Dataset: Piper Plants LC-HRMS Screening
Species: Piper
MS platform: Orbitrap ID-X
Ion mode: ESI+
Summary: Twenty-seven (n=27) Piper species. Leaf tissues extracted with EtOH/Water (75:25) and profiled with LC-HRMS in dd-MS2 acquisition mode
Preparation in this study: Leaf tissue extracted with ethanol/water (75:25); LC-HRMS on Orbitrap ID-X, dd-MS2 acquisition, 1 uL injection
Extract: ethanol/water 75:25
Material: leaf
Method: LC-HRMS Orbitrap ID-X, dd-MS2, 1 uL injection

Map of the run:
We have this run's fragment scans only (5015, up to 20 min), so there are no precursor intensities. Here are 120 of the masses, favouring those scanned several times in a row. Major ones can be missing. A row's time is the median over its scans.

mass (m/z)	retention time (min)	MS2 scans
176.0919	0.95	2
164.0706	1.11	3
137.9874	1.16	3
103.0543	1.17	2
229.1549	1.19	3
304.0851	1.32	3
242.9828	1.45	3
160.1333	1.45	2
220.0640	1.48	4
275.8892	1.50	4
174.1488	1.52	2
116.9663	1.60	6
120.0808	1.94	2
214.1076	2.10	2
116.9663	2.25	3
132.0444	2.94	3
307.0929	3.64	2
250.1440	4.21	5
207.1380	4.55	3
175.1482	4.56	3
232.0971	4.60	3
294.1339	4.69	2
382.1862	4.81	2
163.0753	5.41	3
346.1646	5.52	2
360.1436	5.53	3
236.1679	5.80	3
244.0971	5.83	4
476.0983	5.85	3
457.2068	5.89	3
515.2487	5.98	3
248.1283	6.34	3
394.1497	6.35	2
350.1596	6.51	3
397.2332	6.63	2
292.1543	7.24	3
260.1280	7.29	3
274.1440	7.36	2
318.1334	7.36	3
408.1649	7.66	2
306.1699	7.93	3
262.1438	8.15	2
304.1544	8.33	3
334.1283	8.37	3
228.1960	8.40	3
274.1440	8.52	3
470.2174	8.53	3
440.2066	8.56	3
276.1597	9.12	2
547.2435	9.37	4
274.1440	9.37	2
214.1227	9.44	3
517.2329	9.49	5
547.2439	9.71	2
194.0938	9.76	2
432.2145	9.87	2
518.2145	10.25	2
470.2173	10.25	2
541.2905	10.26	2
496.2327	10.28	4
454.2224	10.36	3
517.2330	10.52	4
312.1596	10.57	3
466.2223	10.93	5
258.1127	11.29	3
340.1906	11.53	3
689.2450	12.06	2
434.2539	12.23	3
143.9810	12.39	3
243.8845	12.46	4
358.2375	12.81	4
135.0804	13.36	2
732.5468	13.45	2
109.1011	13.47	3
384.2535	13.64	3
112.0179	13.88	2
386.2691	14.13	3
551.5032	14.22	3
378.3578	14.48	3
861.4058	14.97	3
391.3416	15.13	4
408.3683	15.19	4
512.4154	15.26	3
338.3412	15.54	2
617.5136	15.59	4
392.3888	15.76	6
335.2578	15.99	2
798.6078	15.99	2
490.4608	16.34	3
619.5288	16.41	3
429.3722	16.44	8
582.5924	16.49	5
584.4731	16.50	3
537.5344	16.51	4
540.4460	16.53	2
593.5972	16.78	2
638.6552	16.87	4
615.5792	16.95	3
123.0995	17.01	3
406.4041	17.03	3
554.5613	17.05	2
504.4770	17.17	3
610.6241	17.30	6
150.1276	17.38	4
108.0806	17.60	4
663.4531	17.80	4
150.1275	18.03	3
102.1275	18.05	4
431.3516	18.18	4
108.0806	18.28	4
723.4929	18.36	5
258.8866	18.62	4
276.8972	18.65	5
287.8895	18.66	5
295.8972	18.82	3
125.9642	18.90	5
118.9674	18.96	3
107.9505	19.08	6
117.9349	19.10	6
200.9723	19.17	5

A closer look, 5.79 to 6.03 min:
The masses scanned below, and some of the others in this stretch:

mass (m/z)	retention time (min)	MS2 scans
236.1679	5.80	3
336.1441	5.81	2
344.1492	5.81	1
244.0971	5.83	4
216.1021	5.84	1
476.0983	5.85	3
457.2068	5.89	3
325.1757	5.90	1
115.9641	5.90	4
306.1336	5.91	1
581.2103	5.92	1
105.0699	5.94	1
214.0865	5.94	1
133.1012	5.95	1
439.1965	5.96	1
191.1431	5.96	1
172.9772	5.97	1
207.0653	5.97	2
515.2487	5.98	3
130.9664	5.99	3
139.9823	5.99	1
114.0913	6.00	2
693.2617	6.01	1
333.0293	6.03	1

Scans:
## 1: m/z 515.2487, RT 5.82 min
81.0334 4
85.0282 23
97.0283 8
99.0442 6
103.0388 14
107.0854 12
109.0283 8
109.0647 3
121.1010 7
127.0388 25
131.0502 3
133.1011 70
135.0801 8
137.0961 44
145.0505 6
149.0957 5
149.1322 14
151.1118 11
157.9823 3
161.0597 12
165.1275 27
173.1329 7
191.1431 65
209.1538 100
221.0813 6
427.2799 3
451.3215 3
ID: Likely formula C25H38O11 ([M+H]+, ion C25H39O11+).
Ranked candidates for C25H38O11 [M+H]+: CC1=CC(=O)CC(C)(C)C1C=CC(C)OC1OC(COC(=O)CC(C)(O)CC(=O)O)C(O)C(O)C1O (in silico) 9%; CC1=CC(=O)CC(C)(C)C1C=CC(C)OC1OC(CO)C(O)C(OC(=O)CC(C)(O)CC(=O)O)C1O (in silico) 7%; none of these 84%
Annotated peaks: 221.0813: C12H13O4+; 209.1538: C13H21O2+; 191.1431: C13H19O+; 173.1329: C13H17+; 165.1275: C11H17O+; 161.0597: C10H9O2+; 151.1118: C10H15O+; 149.1322: C11H17+; 149.0957: C10H13O+; 137.0961: C9H13O+; 135.0801: C9H11O+; 133.1011: C10H13+; 127.0388: C6H7O3+; 121.1010: C9H13+; 109.0283: C6H5O2+; 107.0854: C8H11+; 103.0388: C4H7O3+; 99.0442: C5H7O2+; 97.0283: C5H5O2+; 85.0282: C4H5O2+; 81.0334: C5H5O+

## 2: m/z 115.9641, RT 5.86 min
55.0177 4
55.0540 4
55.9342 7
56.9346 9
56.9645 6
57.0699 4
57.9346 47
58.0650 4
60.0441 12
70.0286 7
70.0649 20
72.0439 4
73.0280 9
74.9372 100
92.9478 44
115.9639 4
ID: Probably not a sample metabolite as such: nickel adduct ion, NiC2H4NO+.

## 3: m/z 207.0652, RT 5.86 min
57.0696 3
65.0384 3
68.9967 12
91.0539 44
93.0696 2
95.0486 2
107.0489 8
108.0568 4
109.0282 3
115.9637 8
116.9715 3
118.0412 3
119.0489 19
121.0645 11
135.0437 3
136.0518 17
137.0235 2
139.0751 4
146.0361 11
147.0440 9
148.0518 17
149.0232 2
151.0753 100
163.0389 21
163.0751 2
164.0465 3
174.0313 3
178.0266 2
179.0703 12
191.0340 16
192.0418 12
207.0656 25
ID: The ion is C11H11O4+.
Annotated peaks: 207.0656: C11H11O4+ precursor; 192.0418: C10H8O4+•; 191.0340: C10H7O4+ (CH4 lost); 179.0703: C10H11O3+ (CO lost); 163.0389: C9H7O3+ (C2H4O lost); 151.0753: C9H11O2+ (C2O2 lost); 148.0518: C9H8O2+•; 147.0440: C9H7O2+ (C2H4O2 lost); 146.0361: C9H6O2+•; 136.0518: C8H8O2+•; 121.0645: C8H9O+ (C3H2O3 lost); 119.0489: C8H7O+ (C3H4O3 lost); 107.0489: C7H7O+; 91.0539: C7H7+; 68.9967: C3HO2+

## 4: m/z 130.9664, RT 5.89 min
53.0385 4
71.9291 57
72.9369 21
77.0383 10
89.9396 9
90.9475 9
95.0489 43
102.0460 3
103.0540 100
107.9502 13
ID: Likely inorganic or metal-containing ion. A better scan would help confirm this.

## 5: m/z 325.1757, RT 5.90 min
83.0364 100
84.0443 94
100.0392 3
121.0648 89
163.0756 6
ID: Formula C16H24N2O5 ([M+H]+), rings plus double bonds: 6. No structure assigned.
Annotated peaks: 163.0756: C10H11O2+; 121.0648: C8H9O+; 84.0443: C4H6NO+

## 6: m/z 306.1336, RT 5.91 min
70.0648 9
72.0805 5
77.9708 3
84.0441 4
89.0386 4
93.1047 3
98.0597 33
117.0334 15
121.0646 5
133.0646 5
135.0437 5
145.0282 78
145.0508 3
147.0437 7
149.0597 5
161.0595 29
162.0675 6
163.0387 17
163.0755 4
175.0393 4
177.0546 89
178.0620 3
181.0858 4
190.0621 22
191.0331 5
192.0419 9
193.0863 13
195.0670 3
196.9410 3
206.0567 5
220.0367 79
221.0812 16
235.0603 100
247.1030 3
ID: Likely formula C16H19NO5 ([M+H]+, ion C16H20NO5+).
Annotated peaks: 235.0603: C12H11O5+ (C4H9N lost); 221.0812: C12H13O4+ (C4H7NO lost); 220.0367: C11H8O5+•; 193.0863: C11H13O3+; 191.0331: C10H7O4+; 190.0621: C11H10O3+•; 181.0858: C10H13O3+; 177.0546: C10H9O3+; 175.0393: C10H7O3+; 163.0387: C9H7O3+; 161.0595: C10H9O2+; 149.0597: C9H9O2+; 147.0437: C9H7O2+; 145.0282: C9H5O2+; 135.0437: C8H7O2+; 133.0646: C9H9O+; 121.0646: C8H9O+; 117.0334: C8H5O+; 98.0597: C5H8NO+; 89.0386: C7H5+; 72.0805: C4H10N+; 70.0648: C4H8N+

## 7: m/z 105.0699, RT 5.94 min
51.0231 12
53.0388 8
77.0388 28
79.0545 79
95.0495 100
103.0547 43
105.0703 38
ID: The ion is C8H9+.

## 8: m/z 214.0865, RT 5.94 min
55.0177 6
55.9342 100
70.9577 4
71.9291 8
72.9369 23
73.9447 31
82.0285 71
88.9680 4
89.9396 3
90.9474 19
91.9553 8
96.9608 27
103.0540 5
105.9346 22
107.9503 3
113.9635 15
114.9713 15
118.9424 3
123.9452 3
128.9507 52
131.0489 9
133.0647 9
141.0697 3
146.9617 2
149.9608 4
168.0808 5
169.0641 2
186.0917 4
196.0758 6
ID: Ion formula probably C13H12NO2+. The call may need more than this one scan. Much of the strong signal is not assigned to this ion.

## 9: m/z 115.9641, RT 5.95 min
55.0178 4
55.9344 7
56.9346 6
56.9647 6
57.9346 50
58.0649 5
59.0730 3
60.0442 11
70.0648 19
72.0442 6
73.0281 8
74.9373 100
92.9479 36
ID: Probably not a sample metabolite as such: nickel adduct ion, NiC2H4NO+.

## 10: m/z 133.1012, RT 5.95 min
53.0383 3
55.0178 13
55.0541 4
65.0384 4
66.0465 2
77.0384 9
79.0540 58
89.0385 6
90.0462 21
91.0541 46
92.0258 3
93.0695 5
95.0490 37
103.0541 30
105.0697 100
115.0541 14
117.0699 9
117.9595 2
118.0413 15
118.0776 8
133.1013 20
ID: The ion is C10H13+.
Annotated peaks: 133.1013: C10H13+ precursor; 117.0699: C9H9+ (CH4 lost); 105.0697: C8H9+ (C2H4 lost); 103.0541: C8H7+ (C2H6 lost); 93.0695: C7H9+ (C3H4 lost); 91.0541: C7H7+ (C3H6 lost); 90.0462: C7H6+•; 89.0385: C7H5+ (C3H8 lost); 79.0540: C6H7+ (C4H6 lost); 77.0384: C6H5+ (C4H8 lost)

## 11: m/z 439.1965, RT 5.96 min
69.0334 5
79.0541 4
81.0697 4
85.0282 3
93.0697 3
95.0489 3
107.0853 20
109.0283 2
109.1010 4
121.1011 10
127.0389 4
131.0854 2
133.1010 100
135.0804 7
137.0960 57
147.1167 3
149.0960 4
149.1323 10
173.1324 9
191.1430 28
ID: The ion is C22H31O9+.
Annotated peaks: 191.1430: C13H19O+; 173.1324: C13H17+; 149.1323: C11H17+; 137.0960: C9H13O+; 135.0804: C9H11O+; 133.1010: C10H13+; 121.1011: C9H13+; 109.1010: C8H13+; 107.0853: C8H11+; 79.0541: C6H7+; 69.0334: C4H5O+

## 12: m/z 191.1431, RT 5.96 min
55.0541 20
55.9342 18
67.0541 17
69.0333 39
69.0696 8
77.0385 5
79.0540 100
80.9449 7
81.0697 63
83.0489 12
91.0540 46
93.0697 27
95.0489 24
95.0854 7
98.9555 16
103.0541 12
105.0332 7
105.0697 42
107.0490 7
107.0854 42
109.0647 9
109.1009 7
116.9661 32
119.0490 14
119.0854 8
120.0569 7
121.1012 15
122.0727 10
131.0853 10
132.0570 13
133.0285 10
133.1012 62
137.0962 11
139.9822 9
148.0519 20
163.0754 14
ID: The ion is C13H19O+.
Annotated peaks: 137.0962: C9H13O+ (C4H6 lost); 133.1012: C10H13+ (C3H6O lost); 131.0853: C10H11+ (C3H8O lost); 121.1012: C9H13+ (C4H6O lost); 119.0854: C9H11+ (C4H8O lost); 119.0490: C8H7O+ (C5H12 lost); 109.1009: C8H13+ (C5H6O lost); 109.0647: C7H9O+ (C6H10 lost); 107.0854: C8H11+ (C5H8O lost); 107.0490: C7H7O+ (C6H12 lost); 105.0697: C8H9+ (C5H10O lost); 105.0332: C7H5O+ (C6H14 lost); 103.0541: C8H7+ (C5H12O lost); 95.0854: C7H11+ (C6H8O lost); 95.0489: C6H7O+ (C7H12 lost); 93.0697: C7H9+ (C6H10O lost); 91.0540: C7H7+; 83.0489: C5H7O+; 81.0697: C6H9+; 79.0540: C6H7+; 77.0385: C6H5+; 69.0696: C5H9+; 69.0333: C4H5O+; 67.0541: C5H7+; 55.0541: C4H7+

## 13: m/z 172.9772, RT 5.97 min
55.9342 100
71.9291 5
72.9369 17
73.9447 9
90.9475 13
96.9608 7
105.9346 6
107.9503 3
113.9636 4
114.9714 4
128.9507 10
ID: Likely inorganic or metal-containing ion.

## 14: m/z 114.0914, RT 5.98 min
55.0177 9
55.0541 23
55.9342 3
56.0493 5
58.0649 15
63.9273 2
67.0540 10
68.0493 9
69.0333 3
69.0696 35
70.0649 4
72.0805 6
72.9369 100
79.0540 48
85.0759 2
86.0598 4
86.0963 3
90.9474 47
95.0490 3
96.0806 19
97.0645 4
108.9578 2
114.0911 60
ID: Likely formula C6H11NO ([M+H]+, ion C6H12NO+).

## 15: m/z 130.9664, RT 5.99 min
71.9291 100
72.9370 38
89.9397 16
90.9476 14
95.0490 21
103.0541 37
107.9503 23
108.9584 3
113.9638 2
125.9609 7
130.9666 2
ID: Likely inorganic or metal-containing ion.

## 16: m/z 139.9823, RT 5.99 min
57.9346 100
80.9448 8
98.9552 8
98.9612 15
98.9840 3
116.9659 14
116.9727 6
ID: Likely inorganic or metal-containing ion.

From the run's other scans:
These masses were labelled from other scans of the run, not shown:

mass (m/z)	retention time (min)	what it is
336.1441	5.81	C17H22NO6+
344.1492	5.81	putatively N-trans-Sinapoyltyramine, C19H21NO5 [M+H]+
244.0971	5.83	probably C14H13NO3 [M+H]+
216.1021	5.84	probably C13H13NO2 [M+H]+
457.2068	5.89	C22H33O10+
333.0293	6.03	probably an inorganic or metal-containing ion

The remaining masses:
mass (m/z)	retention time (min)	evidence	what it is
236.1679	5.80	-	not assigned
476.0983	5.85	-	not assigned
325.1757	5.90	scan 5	probably C16H24N2O5 [M+H]+
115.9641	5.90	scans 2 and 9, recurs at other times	probably a nickel adduct ion (perhaps background, or a peak's tail)
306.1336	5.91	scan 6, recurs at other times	probably C16H19NO5 [M+H]+ (perhaps background, or a peak's tail)
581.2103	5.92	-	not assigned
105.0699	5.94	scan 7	probably C8H9+
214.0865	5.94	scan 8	tentatively C13H12NO2+ (the spectrum may be mixed)
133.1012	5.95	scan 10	C10H13+
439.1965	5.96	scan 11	C22H31O9+
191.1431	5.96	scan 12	C13H19O+
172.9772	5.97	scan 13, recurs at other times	probably an inorganic or metal-containing ion (perhaps background, or a peak's tail)
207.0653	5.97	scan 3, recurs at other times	C11H11O4+ (perhaps background, or a peak's tail)
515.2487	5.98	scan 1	probably C25H38O11 [M+H]+
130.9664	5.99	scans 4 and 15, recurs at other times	probably an inorganic or metal-containing ion (perhaps background, or a peak's tail)
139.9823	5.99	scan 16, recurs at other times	probably an inorganic or metal-containing ion (perhaps background, or a peak's tail)
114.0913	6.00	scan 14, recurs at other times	probably C6H11NO [M+H]+ (perhaps background, or a peak's tail)
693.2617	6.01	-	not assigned